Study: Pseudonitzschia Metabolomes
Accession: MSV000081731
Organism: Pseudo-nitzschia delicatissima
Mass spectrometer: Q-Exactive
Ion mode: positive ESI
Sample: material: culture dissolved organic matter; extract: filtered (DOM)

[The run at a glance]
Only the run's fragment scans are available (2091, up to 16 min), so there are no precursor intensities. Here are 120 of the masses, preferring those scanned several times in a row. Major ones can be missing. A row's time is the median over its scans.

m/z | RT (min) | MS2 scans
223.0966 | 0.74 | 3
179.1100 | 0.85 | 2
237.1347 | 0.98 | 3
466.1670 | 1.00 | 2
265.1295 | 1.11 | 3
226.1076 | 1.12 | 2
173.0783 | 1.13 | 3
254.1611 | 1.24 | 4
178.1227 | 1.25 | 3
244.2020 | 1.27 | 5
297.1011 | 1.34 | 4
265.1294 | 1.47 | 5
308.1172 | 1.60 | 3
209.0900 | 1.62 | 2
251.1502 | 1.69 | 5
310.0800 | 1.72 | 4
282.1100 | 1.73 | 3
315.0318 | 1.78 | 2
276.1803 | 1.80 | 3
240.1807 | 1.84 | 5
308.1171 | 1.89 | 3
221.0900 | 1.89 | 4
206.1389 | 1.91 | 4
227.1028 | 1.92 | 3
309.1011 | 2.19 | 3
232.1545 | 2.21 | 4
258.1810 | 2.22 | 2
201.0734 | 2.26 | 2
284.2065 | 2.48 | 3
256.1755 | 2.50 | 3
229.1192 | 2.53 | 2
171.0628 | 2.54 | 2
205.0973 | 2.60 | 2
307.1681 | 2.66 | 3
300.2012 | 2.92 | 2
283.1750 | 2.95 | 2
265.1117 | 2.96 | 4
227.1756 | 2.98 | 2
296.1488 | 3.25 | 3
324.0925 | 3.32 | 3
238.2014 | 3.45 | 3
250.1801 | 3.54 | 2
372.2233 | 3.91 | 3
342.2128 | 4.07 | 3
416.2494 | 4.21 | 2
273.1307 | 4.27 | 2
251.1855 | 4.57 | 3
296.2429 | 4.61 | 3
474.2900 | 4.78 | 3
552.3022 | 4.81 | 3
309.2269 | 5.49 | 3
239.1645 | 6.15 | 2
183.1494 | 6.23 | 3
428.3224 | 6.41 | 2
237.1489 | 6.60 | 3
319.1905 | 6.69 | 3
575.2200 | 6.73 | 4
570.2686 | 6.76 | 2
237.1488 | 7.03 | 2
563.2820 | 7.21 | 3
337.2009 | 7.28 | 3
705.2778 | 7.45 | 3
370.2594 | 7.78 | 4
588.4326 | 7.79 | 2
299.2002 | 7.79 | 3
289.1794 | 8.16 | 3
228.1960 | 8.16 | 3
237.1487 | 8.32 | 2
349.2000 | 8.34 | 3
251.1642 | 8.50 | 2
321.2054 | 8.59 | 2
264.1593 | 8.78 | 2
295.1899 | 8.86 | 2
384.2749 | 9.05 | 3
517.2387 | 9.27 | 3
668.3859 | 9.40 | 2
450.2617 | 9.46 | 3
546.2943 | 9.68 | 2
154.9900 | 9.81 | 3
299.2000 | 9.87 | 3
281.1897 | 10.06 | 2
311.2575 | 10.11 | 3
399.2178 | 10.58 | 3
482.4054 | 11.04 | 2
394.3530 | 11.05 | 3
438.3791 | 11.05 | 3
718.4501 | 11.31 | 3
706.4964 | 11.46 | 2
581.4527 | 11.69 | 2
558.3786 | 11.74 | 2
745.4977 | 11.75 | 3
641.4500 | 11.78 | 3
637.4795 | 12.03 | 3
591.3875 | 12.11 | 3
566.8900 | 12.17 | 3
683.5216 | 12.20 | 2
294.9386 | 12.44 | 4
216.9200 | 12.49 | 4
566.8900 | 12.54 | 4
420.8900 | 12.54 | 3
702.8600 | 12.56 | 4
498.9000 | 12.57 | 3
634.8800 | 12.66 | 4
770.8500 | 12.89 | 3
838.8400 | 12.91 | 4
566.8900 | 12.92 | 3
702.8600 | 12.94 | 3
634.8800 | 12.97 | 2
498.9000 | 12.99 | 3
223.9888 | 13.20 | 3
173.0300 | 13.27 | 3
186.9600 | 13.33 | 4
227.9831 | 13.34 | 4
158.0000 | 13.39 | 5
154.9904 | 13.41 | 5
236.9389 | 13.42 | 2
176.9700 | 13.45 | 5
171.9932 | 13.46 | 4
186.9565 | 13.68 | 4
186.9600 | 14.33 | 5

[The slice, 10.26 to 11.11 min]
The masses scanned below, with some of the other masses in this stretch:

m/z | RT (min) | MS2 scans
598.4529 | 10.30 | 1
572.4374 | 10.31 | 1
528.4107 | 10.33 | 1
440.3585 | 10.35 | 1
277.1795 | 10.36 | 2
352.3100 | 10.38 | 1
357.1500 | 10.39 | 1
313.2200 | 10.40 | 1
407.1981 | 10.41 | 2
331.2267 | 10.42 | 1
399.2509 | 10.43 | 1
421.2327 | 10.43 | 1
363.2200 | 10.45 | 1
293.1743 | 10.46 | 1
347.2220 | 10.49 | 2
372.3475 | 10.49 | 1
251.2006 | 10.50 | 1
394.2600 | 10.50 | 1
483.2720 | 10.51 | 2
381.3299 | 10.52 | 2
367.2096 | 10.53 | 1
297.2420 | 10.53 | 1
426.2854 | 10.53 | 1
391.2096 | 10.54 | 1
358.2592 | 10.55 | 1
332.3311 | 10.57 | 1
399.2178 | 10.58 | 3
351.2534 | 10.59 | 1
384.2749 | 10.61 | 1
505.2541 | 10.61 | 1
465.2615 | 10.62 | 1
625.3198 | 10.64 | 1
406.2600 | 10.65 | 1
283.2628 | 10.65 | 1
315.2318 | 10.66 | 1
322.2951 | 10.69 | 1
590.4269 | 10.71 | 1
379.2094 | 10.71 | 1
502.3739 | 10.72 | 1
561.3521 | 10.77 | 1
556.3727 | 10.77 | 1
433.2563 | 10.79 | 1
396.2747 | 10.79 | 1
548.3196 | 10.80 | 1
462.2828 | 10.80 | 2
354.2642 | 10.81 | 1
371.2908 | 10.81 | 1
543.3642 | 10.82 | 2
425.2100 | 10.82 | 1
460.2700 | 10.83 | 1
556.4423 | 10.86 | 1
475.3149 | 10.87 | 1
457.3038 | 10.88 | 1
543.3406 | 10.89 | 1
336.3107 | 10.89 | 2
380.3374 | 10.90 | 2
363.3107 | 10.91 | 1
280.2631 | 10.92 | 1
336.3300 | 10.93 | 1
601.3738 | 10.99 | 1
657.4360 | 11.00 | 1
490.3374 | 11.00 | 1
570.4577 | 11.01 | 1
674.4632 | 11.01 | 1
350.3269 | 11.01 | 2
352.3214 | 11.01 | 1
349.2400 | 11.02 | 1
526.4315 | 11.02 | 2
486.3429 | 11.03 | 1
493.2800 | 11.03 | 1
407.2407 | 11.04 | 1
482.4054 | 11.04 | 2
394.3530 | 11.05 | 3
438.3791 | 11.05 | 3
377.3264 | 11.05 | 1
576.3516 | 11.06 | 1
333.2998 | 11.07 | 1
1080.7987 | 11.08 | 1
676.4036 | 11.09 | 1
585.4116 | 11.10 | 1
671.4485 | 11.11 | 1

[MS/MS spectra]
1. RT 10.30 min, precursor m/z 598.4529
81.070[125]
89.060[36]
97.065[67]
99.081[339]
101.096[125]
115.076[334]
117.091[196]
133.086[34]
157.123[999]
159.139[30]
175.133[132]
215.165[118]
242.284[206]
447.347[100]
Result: Composition C30H64NO10+; not identified further. (p = 0.96).
Peak assignments:
- 242.284 = C16H36N+
- 215.165 = C12H23O3+
- 175.133 = C9H19O3+
- 157.123 = C9H17O2+
- 117.091 = C6H13O2+
- 115.076 = C6H11O2+
- 101.096 = C6H13O+
- 99.081 = C6H11O+
- 97.065 = C6H9O+
- 81.070 = C6H9+

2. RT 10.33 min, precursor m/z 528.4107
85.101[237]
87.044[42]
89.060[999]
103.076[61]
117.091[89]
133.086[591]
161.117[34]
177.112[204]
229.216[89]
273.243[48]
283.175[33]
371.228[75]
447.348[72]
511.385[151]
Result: Ion C26H58NO9+, likely [M+NH4]+ of C26H54O9; structure open. (p = 0.98).
Ranked candidates for C26H54O9 [M+NH4]+:
- CCCCCCCCCCOCCOCCOCCOCCOCCOCCOCCOCCO 0.46
- CC(C)CCCCCCCOCCOCCOCCOCCOCCOCCOCCOCCO 0.05
- other 0.49
Peak assignments:
- 511.385 = C26H55O9+ loss of NH3
- 371.228 = C16H35O9+
- 273.243 = C16H33O3+
- 229.216 = C14H29O2+
- 177.112 = C8H17O4+
- 133.086 = C6H13O3+
- 117.091 = C6H13O2+
- 103.076 = C5H11O2+
- 89.060 = C4H9O2+
- 87.044 = C4H7O2+
- 85.101 = C6H13+

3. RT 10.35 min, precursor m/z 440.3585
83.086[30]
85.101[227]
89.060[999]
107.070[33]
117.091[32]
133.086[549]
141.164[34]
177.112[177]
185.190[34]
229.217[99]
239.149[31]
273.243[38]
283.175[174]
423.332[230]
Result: Ion C22H50NO7+, likely [M+NH4]+ of C22H46O7; structure open. (p = 1.00).
Ranked candidates for C22H46O7 [M+NH4]+:
- CCCCCCCCCCOCCOCCOCCOCCOCCOCCO 0.45
- CC(C)CCCCCCCOCCOCCOCCOCCOCCOCCO 0.06
- other 0.49
Peak assignments:
- 423.332 = C22H47O7+ loss of NH3
- 283.175 = C12H27O7+
- 229.217 = C14H29O2+
- 177.112 = C8H17O4+
- 133.086 = C6H13O3+
- 89.060 = C4H9O2+
- 85.101 = C6H13+

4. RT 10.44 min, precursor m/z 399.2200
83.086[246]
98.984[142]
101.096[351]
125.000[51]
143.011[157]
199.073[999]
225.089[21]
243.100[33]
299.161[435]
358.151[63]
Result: Small ions: 101.096 C6H13O+, 83.086 C6H11+.

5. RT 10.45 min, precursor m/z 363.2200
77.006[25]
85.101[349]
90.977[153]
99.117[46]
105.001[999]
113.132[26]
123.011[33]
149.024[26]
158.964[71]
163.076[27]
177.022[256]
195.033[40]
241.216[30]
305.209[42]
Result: Ion C18H35O5S+, likely [M+H]+ of C18H34O5S; structure open. (p = 0.95). Class: Carboxylic acids and derivatives.
Ranked candidates for C18H34O5S [M+H]+:
- CCCCCCCCCCCCOC(=O)CCS(=O)CCC(=O)O (in silico) 0.12
- other 0.88
Peak assignments:
- 177.022 = C6H9O4S+
- 105.001 = C3H5O2S+
- 99.117 = C7H15+
- 85.101 = C6H13+

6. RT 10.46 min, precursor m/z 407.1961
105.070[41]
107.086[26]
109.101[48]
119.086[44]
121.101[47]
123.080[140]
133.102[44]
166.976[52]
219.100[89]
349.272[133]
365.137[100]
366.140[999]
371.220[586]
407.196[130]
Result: Ion C21H33ClNaO4+, likely [M+Na]+ of C21H33ClO4; structure open.

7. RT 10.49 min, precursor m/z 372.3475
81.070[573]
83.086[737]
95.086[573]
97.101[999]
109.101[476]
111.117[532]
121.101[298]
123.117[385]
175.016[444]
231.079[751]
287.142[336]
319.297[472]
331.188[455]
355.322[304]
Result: Composition C22H46NO3+; not identified further. (p = 1.00).
Peak assignments:
- 355.322 = C22H43O3+ loss of NH3
- 123.117 = C9H15+
- 121.101 = C9H13+
- 111.117 = C8H15+
- 109.101 = C8H13+
- 97.101 = C7H13+
- 95.086 = C7H11+
- 83.086 = C6H11+
- 81.070 = C6H9+

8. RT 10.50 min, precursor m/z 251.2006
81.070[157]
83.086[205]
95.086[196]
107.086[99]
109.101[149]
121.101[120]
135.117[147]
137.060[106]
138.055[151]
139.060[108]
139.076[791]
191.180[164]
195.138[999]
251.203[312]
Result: Ion C16H27O2+, likely [M+H]+ of C16H26O2; structure open. (p = 0.94).
Peak assignments:
- 251.203 = C16H27O2+ precursor
- 195.138 = C12H19O2+ loss of C4H8
- 191.180 = C14H23+ loss of C2H4O2
- 139.076 = C8H11O2+
- 137.060 = C8H9O2+
- 135.117 = C10H15+
- 121.101 = C9H13+
- 109.101 = C8H13+
- 107.086 = C8H11+
- 95.086 = C7H11+
- 83.086 = C6H11+
- 81.070 = C6H9+

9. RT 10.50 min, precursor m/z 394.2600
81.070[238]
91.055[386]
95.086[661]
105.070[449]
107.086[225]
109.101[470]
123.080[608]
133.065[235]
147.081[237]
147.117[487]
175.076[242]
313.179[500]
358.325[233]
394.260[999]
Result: Ion formula probably C22H36NO5+. (p = 0.88).
Peak assignments:
- 394.260 = C22H36NO5+ precursor
- 313.179 = C20H25O3+
- 175.076 = C11H11O2+
- 147.117 = C11H15+
- 147.081 = C10H11O+
- 133.065 = C9H9O+
- 123.080 = C8H11O+
- 109.101 = C8H13+
- 107.086 = C8H11+
- 105.070 = C8H9+
- 95.086 = C7H11+
- 91.055 = C7H7+
- 81.070 = C6H9+

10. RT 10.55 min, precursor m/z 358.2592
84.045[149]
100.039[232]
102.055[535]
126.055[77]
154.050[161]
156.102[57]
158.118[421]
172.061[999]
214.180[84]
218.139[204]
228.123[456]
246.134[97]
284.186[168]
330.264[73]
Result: Ion C19H36NO5+, likely [M+H]+ of C19H35NO5; structure open. (p = 0.91).
Peak assignments:
- 330.264 = C18H36NO4+ loss of CO
- 284.186 = C15H26NO4+ loss of C4H10O
- 246.134 = C11H20NO5+
- 228.123 = C11H18NO4+
- 218.139 = C10H20NO4+
- 214.180 = C12H24NO2+
- 172.061 = C7H10NO4+
- 158.118 = C8H16NO2+
- 156.102 = C8H14NO2+
- 154.050 = C7H8NO3+
- 126.055 = C6H8NO2+
- 102.055 = C4H8NO2+
- 100.039 = C4H6NO2+
- 84.045 = C4H6NO+

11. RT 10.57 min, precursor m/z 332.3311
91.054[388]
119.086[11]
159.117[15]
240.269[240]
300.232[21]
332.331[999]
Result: Composition C23H42N+; not identified further. (p = 1.00).
Peak assignments:
- 332.331 = C23H42N+ precursor
- 240.269 = C16H34N+ loss of C7H8
- 91.054 = C7H7+

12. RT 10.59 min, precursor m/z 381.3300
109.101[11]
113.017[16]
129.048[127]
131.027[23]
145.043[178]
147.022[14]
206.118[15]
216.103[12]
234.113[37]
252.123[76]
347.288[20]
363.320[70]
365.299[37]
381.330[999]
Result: Precursor loses H2O to 363.320. Small ions: 109.101 C8H13+.

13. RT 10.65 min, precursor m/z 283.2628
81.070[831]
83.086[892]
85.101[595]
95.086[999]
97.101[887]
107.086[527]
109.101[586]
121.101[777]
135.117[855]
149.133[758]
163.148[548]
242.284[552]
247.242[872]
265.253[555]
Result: Composition C18H35O2+; not identified further. (p = 1.00).
Peak assignments:
- 265.253 = C18H33O+ loss of H2O
- 247.242 = C18H31+ loss of 2 H2O
- 149.133 = C11H17+
- 135.117 = C10H15+
- 121.101 = C9H13+
- 109.101 = C8H13+
- 107.086 = C8H11+
- 97.101 = C7H13+
- 95.086 = C7H11+
- 85.101 = C6H13+
- 83.086 = C6H11+
- 81.070 = C6H9+

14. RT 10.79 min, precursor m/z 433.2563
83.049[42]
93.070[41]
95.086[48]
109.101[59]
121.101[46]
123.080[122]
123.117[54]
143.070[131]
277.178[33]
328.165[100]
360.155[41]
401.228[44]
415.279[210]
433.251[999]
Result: Small ions: 143.070 C7H11O3+, 123.117 C9H15+, 123.080 C8H11O+, 121.101 C9H13+, 109.101 C8H13+, 95.086 C7H11+, 93.070 C7H9+, 83.049 C5H7O+.

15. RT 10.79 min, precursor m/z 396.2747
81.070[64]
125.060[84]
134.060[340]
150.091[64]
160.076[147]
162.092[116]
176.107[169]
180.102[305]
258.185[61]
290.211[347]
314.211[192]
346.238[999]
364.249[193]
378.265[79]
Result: Ion C22H38NO5+, likely [M+H]+ of C22H37NO5; structure open. (p = 0.93).
Peak assignments:
- 378.265 = C22H36NO4+ loss of H2O
- 364.249 = C21H34NO4+ loss of CH4O
- 346.238 = C21H32NO3+
- 314.211 = C20H28NO2+
- 290.211 = C18H28NO2+
- 180.102 = C10H14NO2+
- 176.107 = C11H14NO+
- 162.092 = C10H12NO+
- 160.076 = C10H10NO+
- 150.091 = C9H12NO+
- 134.060 = C8H8NO+
- 125.060 = C7H9O2+
- 81.070 = C6H9+

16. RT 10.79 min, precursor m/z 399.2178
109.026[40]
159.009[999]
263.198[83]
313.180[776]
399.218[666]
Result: Ion formula probably C19H36NaO5S+. (p = 0.71).
Peak assignments:
- 399.218 = C19H36NaO5S+ precursor
- 313.180 = C15H30NaO3S+ loss of C4H6O2
- 263.198 = C15H28NaO2+
- 159.009 = C4H8NaO3S+
- 109.026 = C4H6NaO2+

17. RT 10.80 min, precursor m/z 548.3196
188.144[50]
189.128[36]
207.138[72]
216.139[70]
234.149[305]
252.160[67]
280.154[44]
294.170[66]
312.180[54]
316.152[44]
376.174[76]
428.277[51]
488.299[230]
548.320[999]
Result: Ion C28H47NNaO8+, likely [M+Na]+ of C28H47NO8; structure open. (p = 0.95). Class: Carboxylic acids and derivatives.
Peak assignments:
- 548.320 = C28H47NNaO8+ precursor
- 488.299 = C26H43NNaO6+ loss of C2H4O2
- 428.277 = C24H39NNaO4+
- 376.174 = C18H27NNaO6+
- 316.152 = C16H23NNaO4+
- 312.180 = C16H26NO5+
- 294.170 = C16H24NO4+
- 280.154 = C15H22NO4+
- 252.160 = C14H22NO3+
- 234.149 = C14H20NO2+
- 216.139 = C14H18NO+
- 207.138 = C13H19O2+
- 189.128 = C13H17O+
- 188.144 = C13H18N+

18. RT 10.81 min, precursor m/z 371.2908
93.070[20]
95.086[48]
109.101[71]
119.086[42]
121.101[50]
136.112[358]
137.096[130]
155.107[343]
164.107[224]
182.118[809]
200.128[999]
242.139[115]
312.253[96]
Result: Composition C20H39N2O4+; not identified further. (p = 1.00). Class: Fatty Acyls.
Peak assignments:
- 312.253 = C18H34NO3+ loss of C2H5NO
- 242.139 = C12H20NO4+
- 200.128 = C10H18NO3+
- 182.118 = C10H16NO2+
- 164.107 = C10H14NO+
- 155.107 = C9H15O2+
- 137.096 = C9H13O+
- 136.112 = C9H14N+
- 121.101 = C9H13+
- 119.086 = C9H11+
- 109.101 = C8H13+
- 95.086 = C7H11+

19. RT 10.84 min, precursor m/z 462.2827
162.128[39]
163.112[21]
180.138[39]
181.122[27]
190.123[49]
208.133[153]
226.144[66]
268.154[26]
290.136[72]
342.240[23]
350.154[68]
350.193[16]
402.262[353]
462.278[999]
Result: Precursor loses C2H4O2 to 402.262. Small ions: 163.112 C11H15O+, 162.128 C11H16N+.

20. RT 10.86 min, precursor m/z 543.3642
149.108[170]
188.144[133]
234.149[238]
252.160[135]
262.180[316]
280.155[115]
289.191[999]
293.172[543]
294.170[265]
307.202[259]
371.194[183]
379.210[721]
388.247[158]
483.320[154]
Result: Elutes with scan 17, and the two masses fit one molecule, C28H47NO8, as [M+Na]+ there and [M+NH4]+ here. The ion is then C28H51N2O8+.
Peak assignments:
- 483.320 = C26H45NO7+•
- 379.210 = C16H31N2O8+
- 371.194 = C18H29NO7+•
- 307.202 = C17H27N2O3+
- 294.170 = C16H24NO4+
- 293.172 = C12H25N2O6+
- 289.191 = C17H25N2O2+
- 280.155 = C15H22NO4+
- 262.180 = C16H24NO2+
- 252.160 = C14H22NO3+
- 234.149 = C14H20NO2+
- 188.144 = C13H18N+
- 149.108 = C9H13N2+

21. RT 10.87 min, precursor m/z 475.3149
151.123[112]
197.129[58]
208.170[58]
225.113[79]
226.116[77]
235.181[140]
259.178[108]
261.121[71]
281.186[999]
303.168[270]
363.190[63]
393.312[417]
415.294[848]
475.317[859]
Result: Ion formula probably C25H44N2NaO5+. (p = 0.53).
Peak assignments:
- 475.317 = C25H44N2NaO5+ precursor
- 415.294 = C23H40N2NaO3+ loss of C2H4O2
- 393.312 = C23H41N2O3+ loss of C2H3NaO2
- 363.190 = C17H28N2NaO5+
- 303.168 = C15H24N2NaO3+
- 281.186 = C15H25N2O3+
- 261.121 = C12H18N2NaO3+
- 259.178 = C14H24N2NaO+
- 235.181 = C14H23N2O+
- 225.113 = C12H17O4+
- 208.170 = C13H22NO+
- 197.129 = C10H17N2O2+
- 151.123 = C9H15N2+

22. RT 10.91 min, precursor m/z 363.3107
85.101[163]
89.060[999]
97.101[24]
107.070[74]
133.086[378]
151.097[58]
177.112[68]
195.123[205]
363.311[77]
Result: Composition C20H43O5+; not identified further. (p = 1.00).
Peak assignments:
- 363.311 = C20H43O5+ precursor
- 195.123 = C8H19O5+
- 151.097 = C6H15O4+
- 107.070 = C4H11O3+
- 85.101 = C6H13+

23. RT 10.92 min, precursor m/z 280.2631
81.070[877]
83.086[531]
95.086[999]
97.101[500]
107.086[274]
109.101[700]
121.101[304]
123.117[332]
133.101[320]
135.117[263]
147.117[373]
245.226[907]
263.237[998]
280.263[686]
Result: Composition C18H34NO+; not identified further. (p = 0.99).
Peak assignments:
- 280.263 = C18H34NO+ precursor
- 263.237 = C18H31O+ loss of NH3
- 245.226 = C18H29+ loss of H2O + NH3
- 147.117 = C11H15+
- 135.117 = C10H15+
- 133.101 = C10H13+
- 123.117 = C9H15+
- 121.101 = C9H13+
- 109.101 = C8H13+
- 107.086 = C8H11+
- 97.101 = C7H13+
- 95.086 = C7H11+
- 83.086 = C6H11+
- 81.070 = C6H9+

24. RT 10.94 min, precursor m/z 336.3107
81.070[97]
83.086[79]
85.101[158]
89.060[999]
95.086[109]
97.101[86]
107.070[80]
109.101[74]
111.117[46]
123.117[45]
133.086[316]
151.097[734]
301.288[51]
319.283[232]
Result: [M+NH4]+ of C18H38O4; probably Triethylene Glycol Monododecyl Ether, CCCCCCCCCCCCOCCOCCOCCO or a near isomer. (p = 0.71).
Peak assignments:
- 151.097 = C6H15O4+
- 123.117 = C9H15+
- 111.117 = C8H15+
- 109.101 = C8H13+
- 107.070 = C4H11O3+
- 97.101 = C7H13+
- 95.086 = C7H11+
- 85.101 = C6H13+
- 83.086 = C6H11+
- 81.070 = C6H9+

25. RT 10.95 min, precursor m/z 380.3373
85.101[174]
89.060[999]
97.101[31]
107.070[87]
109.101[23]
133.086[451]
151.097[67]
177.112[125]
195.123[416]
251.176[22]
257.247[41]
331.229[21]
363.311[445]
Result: [M+NH4]+ of C20H42O5; probably 3,6,9,12-Tetraoxatetracosan-1-ol, CCCCCCCCCCCCOCCOCCOCCOCCO or a near isomer. (p = 0.83).
Peak assignments:
- 363.311 = C20H43O5+ loss of NH3
- 195.123 = C8H19O5+
- 151.097 = C6H15O4+
- 107.070 = C4H11O3+
- 85.101 = C6H13+

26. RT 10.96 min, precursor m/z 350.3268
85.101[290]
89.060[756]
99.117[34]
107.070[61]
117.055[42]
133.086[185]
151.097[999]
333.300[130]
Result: [M+NH4]+ of C19H40O4; a weak lead is 2-[2-(2-tridecoxyethoxy)ethoxy]ethanol, CCCCCCCCCCCCCOCCOCCOCCO or something close to it. (p = 0.57). Class: Organooxygen compounds.
Peak assignments:
- 333.300 = C19H41O4+ loss of NH3
- 151.097 = C6H15O4+
- 117.055 = C5H9O3+
- 107.070 = C4H11O3+
- 85.101 = C6H13+

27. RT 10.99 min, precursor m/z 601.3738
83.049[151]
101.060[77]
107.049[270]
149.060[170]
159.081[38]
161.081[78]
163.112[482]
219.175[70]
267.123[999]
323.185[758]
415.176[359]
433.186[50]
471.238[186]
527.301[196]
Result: Ion formula probably C35H53O8+. (p = 0.63).
Ranked candidates for C35H52O8 [M+H]+:
- CC(C)(C)c1cc(CCC(=O)OCC(CO)(CO)COC(=O)CCc2cc(C(C)(C)C)c(O)c(C(C)(C)C)c2)ccc1O (in silico) 0.16
- other 0.84
Peak assignments:
- 527.301 = C31H43O7+ loss of C4H10O
- 471.238 = C27H35O7+
- 433.186 = C23H29O8+
- 415.176 = C23H27O7+
- 323.185 = C18H27O5+
- 267.123 = C14H19O5+
- 219.175 = C15H23O+
- 163.112 = C11H15O+
- 161.081 = C7H13O4+
- 149.060 = C9H9O2+
- 107.049 = C7H7O+
- 101.060 = C5H9O2+
- 83.049 = C5H7O+

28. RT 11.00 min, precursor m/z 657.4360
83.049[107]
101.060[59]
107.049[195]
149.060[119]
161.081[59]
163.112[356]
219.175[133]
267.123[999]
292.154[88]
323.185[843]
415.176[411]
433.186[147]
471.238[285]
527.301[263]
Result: [M+H]+ of C39H60O8; best candidate, uncertain: CC(C)(C)c1cc(CCC(=O)OCC(CO)(CO)COC(=O)CCc2cc(C(C)(C)C)c(O)c(C(C)(C)C)c2)cc(C(C)(C)C)c1O. (p = 0.62).
Ranked candidates for C39H60O8 [M+H]+:
- CC(C)(C)c1cc(CCC(=O)OCC(CO)(CO)COC(=O)CCc2cc(C(C)(C)C)c(O)c(C(C)(C)C)c2)cc(C(C)(C)C)c1O 0.62
- CC(C)(C)c1cc(CCC(=O)OCC(C)(COC(=O)CCc2cc(C(C)(C)C)c(O)c(C(C)(C)C)c2)C(O)O)cc(C(C)(C)C)c1O 0.07
- other 0.31
Peak assignments:
- 527.301 = C31H43O7+
- 471.238 = C27H35O7+
- 433.186 = C23H29O8+
- 415.176 = C23H27O7+
- 323.185 = C18H27O5+
- 267.123 = C14H19O5+
- 219.175 = C15H23O+
- 163.112 = C11H15O+
- 161.081 = C7H13O4+
- 149.060 = C9H9O2+
- 107.049 = C7H7O+
- 101.060 = C5H9O2+
- 83.049 = C5H7O+

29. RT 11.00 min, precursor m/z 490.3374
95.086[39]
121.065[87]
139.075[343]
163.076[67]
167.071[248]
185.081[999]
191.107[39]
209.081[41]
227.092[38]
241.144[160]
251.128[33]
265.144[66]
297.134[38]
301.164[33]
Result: Ion C25H48NO8+, likely [M+NH4]+ of C25H44O8; structure open. (p = 0.92).
Peak assignments:
- 265.144 = C15H21O4+
- 241.144 = C13H21O4+
- 209.081 = C11H13O4+
- 185.081 = C9H13O4+
- 167.071 = C9H11O3+
- 163.076 = C10H11O2+
- 139.075 = C8H11O2+
- 121.065 = C8H9O+

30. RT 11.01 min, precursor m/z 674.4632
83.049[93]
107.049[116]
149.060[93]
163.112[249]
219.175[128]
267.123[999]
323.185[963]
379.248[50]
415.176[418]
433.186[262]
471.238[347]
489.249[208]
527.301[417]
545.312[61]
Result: Appears at about the same time as scan 28, and together they fit one molecule, C39H60O8, as [M+H]+ there and [M+NH4]+ here. [M+NH4]+ of C39H60O8, probably CC(C)(C)c1cc(CCC(=O)OCC(CO)(CO)COC(=O)CCc2cc(C(C)(C)C)c(O)c(C(C)(C)C)c2)cc(C(C)(C)C)c1O. (p = 0.77).
Ranked candidates for C39H60O8 [M+NH4]+:
- CC(C)(C)c1cc(CCC(=O)OCC(CO)(CO)COC(=O)CCc2cc(C(C)(C)C)c(O)c(C(C)(C)C)c2)cc(C(C)(C)C)c1O 0.77
- other 0.23
Peak assignments:
- 545.312 = C31H45O8+
- 489.249 = C27H37O8+
- 433.186 = C23H29O8+
- 379.248 = C22H35O5+
- 323.185 = C18H27O5+
- 267.123 = C14H19O5+
- 219.175 = C15H23O+
- 163.112 = C11H15O+
- 149.060 = C9H9O2+
- 107.049 = C7H7O+ hydroxybenzyl
- 83.049 = C5H7O+

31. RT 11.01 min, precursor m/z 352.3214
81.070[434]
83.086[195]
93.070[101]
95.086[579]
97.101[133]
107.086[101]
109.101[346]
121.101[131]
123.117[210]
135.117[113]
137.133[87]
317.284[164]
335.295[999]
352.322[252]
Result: Tentatively the lipid FA 22:3 (C22H38O2, [M+NH4]+). (p = 0.55).
Peak assignments:
- 352.322 = C22H42NO2+ precursor
- 335.295 = C22H39O2+ loss of NH3
- 317.284 = C22H37O+ loss of H2O + NH3
- 137.133 = C10H17+
- 135.117 = C10H15+
- 123.117 = C9H15+
- 121.101 = C9H13+
- 109.101 = C8H13+
- 107.086 = C8H11+
- 97.101 = C7H13+
- 95.086 = C7H11+
- 93.070 = C7H9+
- 83.086 = C6H11+
- 81.070 = C6H9+

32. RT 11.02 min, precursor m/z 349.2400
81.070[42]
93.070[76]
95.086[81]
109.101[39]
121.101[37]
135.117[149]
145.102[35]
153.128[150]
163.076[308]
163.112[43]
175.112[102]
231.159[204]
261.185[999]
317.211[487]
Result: Small ions: 135.117 C10H15+, 95.086 C7H11+, 93.070 C7H9+.

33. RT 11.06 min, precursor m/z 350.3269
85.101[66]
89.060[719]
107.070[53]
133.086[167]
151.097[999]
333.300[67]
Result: [M+NH4]+ of C19H40O4; a weak lead is 2-[2-(2-tridecoxyethoxy)ethoxy]ethanol, CCCCCCCCCCCCCOCCOCCOCCO or something close to it. (p = 0.50).
Peak assignments:
- 333.300 = C19H41O4+ loss of NH3
- 151.097 = C6H15O4+
- 107.070 = C4H11O3+
- 85.101 = C6H13+

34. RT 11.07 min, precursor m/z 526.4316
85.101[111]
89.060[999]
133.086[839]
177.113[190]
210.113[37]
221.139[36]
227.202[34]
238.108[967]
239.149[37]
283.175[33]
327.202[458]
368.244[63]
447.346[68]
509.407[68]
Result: Ion C27H60NO8+, likely [M+NH4]+ of C27H56O8; structure open. A better scan would help confirm this. (p = 0.92).
Ranked candidates for C27H56O8 [M+NH4]+:
- CCCCCCCCCCCCCOCCOCCOCCOCCOCCOCCOCCO 0.17
- CCCCCCCCCCCC(C)OCCOCCOCCOCCOCCOCCOCCO (in silico) 0.09
- other 0.74
Peak assignments:
- 509.407 = C27H57O8+ loss of NH3
- 327.202 = C14H31O8+
- 85.101 = C6H13+

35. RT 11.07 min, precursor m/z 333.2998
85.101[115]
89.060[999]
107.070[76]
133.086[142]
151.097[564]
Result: Appears at about the same time as scan 26, and the two masses fit one molecule, C19H40O4, as [M+NH4]+ there and [M+H]+ here. [M+H]+ of C19H40O4; a weak lead is 2-[2-(2-tridecoxyethoxy)ethoxy]ethanol, CCCCCCCCCCCCCOCCOCCOCCO or something close to it. (p = 0.62). Class: Organooxygen compounds.
Peak assignments:
- 151.097 = C6H15O4+
- 107.070 = C4H11O3+
- 85.101 = C6H13+

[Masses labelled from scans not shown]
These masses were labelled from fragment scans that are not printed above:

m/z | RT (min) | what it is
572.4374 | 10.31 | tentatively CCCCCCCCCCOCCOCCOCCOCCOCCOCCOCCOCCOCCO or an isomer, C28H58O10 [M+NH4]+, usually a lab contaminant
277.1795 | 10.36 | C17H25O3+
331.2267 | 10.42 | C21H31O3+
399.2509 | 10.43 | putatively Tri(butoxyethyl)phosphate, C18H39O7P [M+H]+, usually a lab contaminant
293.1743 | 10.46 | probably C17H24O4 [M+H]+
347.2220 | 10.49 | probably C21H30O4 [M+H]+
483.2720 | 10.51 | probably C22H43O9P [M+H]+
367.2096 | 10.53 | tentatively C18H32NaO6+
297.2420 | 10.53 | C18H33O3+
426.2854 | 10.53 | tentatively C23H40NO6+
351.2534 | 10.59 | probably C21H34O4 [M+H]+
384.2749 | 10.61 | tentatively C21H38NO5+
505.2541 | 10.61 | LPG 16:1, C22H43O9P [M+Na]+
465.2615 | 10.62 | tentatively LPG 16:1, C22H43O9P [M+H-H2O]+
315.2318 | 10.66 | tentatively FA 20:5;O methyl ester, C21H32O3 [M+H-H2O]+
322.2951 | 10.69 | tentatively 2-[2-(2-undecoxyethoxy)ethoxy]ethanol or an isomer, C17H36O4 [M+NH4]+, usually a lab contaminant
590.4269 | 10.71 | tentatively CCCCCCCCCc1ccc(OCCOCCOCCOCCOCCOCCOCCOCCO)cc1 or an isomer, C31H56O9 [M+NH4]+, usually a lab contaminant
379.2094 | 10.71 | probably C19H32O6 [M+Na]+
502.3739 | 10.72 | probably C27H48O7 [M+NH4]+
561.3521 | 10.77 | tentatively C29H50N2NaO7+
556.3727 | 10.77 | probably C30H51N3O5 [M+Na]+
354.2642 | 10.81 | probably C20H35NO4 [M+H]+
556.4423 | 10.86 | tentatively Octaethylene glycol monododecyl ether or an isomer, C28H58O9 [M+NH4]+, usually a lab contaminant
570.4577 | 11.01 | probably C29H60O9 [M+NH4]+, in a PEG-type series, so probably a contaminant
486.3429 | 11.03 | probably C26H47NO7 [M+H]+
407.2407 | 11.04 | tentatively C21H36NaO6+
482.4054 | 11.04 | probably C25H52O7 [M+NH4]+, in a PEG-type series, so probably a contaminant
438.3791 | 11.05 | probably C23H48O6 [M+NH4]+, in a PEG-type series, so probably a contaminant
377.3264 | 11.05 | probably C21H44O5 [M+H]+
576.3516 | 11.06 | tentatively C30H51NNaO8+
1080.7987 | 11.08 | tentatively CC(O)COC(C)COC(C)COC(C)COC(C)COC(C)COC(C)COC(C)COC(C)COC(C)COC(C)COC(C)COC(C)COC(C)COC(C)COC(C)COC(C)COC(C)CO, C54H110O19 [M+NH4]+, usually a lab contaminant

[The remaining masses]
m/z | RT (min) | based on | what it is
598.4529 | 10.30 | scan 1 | C30H64NO10+
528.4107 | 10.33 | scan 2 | probably C26H54O9 [M+NH4]+
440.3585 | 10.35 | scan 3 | probably C22H46O7 [M+NH4]+
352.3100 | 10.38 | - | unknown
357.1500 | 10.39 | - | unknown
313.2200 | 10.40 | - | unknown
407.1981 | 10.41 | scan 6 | probably C21H33ClO4 [M+Na]+
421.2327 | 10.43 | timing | probably [M+Na]+ of the molecule that gives 399.2509 (putatively Tri(butoxyethyl)phosphate), usually a lab contaminant
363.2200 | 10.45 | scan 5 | probably C18H34O5S [M+H]+
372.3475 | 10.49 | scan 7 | C22H46NO3+
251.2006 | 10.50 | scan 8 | probably C16H26O2 [M+H]+
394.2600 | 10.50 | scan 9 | tentatively C22H36NO5+
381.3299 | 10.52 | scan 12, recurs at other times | unknown (perhaps background, or a peak's tail)
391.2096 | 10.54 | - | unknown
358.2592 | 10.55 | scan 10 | probably C19H35NO5 [M+H]+
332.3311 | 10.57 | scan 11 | C23H42N+
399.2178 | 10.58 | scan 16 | tentatively C19H36NaO5S+
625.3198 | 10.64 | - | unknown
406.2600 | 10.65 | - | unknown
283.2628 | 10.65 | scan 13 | C18H35O2+
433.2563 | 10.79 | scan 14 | unknown
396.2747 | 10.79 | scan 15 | probably C22H37NO5 [M+H]+
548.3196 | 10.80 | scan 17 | probably C28H47NO8 [M+Na]+
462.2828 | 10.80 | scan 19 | unknown
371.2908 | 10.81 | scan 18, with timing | probably [M+NH4]+ of the molecule that gives 354.2642 (C20H35NO4)
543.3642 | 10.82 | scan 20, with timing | probably [M+NH4]+ of the molecule that gives 548.3196 (C28H47NO8)
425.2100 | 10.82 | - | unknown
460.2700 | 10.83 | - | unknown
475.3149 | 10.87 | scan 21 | tentatively C25H44N2NaO5+
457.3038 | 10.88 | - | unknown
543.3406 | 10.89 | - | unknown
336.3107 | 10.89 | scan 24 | likely Triethylene Glycol Monododecyl Ether or an isomer, C18H38O4 [M+NH4]+, usually a lab contaminant
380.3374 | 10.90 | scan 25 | likely 3,6,9,12-Tetraoxatetracosan-1-ol or an isomer, C20H42O5 [M+NH4]+, usually a lab contaminant
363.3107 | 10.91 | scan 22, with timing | probably [M+H]+ of the molecule that gives 380.3374 (likely 3,6,9,12-Tetraoxatetracosan-1-ol or an isomer), usually a lab contaminant
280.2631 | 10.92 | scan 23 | C18H34NO+
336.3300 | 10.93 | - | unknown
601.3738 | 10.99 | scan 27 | tentatively C35H53O8+
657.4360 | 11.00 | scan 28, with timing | probably [M+H]+ of the molecule that gives 674.4632 (C39H60O8), usually a lab contaminant
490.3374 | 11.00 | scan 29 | probably C25H44O8 [M+NH4]+
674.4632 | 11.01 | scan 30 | likely CC(C)(C)c1cc(CCC(=O)OCC(CO)(CO)COC(=O)CCc2cc(C(C)(C)C)c(O)c(C(C)(C)C)c2)cc(C(C)(C)C)c1O, C39H60O8 [M+NH4]+, usually a lab contaminant
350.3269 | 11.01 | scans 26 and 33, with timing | probably [M+NH4]+ of the molecule that gives 333.2998 (tentatively 2-[2-(2-tridecoxyethoxy)ethoxy]ethanol or an isomer), usually a lab contaminant
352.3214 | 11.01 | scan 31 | tentatively FA 22:3, C22H38O2 [M+NH4]+
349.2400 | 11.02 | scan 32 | unknown
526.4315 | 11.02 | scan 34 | probably C27H56O8 [M+NH4]+, in a PEG-type series, so probably a contaminant
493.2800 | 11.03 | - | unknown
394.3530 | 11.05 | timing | probably [M+NH4]+ of the molecule that gives 377.3264 (C21H44O5)
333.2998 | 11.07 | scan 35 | tentatively 2-[2-(2-tridecoxyethoxy)ethoxy]ethanol or an isomer, C19H40O4 [M+H]+, usually a lab contaminant
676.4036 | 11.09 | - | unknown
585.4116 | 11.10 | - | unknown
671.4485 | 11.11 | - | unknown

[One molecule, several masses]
- At 10.43 min, 2 masses probably come from one molecule, putatively Tri(butoxyethyl)phosphate (C18H39O7P), usually a lab contaminant: 399.2509 [M+H]+ and 421.2327 [M+Na]+.
- At 10.80 min, 2 masses probably come from one molecule, C28H47NO8: 548.3196 [M+Na]+ and 543.3642 [M+NH4]+.
- At 10.81 min, 2 masses probably come from one molecule, C20H35NO4: 354.2642 [M+H]+ and 371.2908 [M+NH4]+.
- At 10.90 min, 2 masses probably come from one molecule, likely 3,6,9,12-Tetraoxatetracosan-1-ol or an isomer (C20H42O5), usually a lab contaminant: 380.3374 [M+NH4]+ and 363.3107 [M+H]+.
- At 11.01 min, 2 masses probably come from one molecule, likely CC(C)(C)c1cc(CCC(=O)OCC(CO)(CO)COC(=O)CCc2cc(C(C)(C)C)c(O)c(C(C)(C)C)c2)cc(C(C)(C)C)c1O (C39H60O8), usually a lab contaminant: 674.4632 [M+NH4]+ and 657.4360 [M+H]+.
- At 11.05 min, 2 masses probably come from one molecule, C21H44O5: 377.3264 [M+H]+ and 394.3530 [M+NH4]+.
- At 11.07 min, 2 masses probably come from one molecule, tentatively 2-[2-(2-tridecoxyethoxy)ethoxy]ethanol or an isomer (C19H40O4), usually a lab contaminant: 333.2998 [M+H]+ and 350.3269 [M+NH4]+.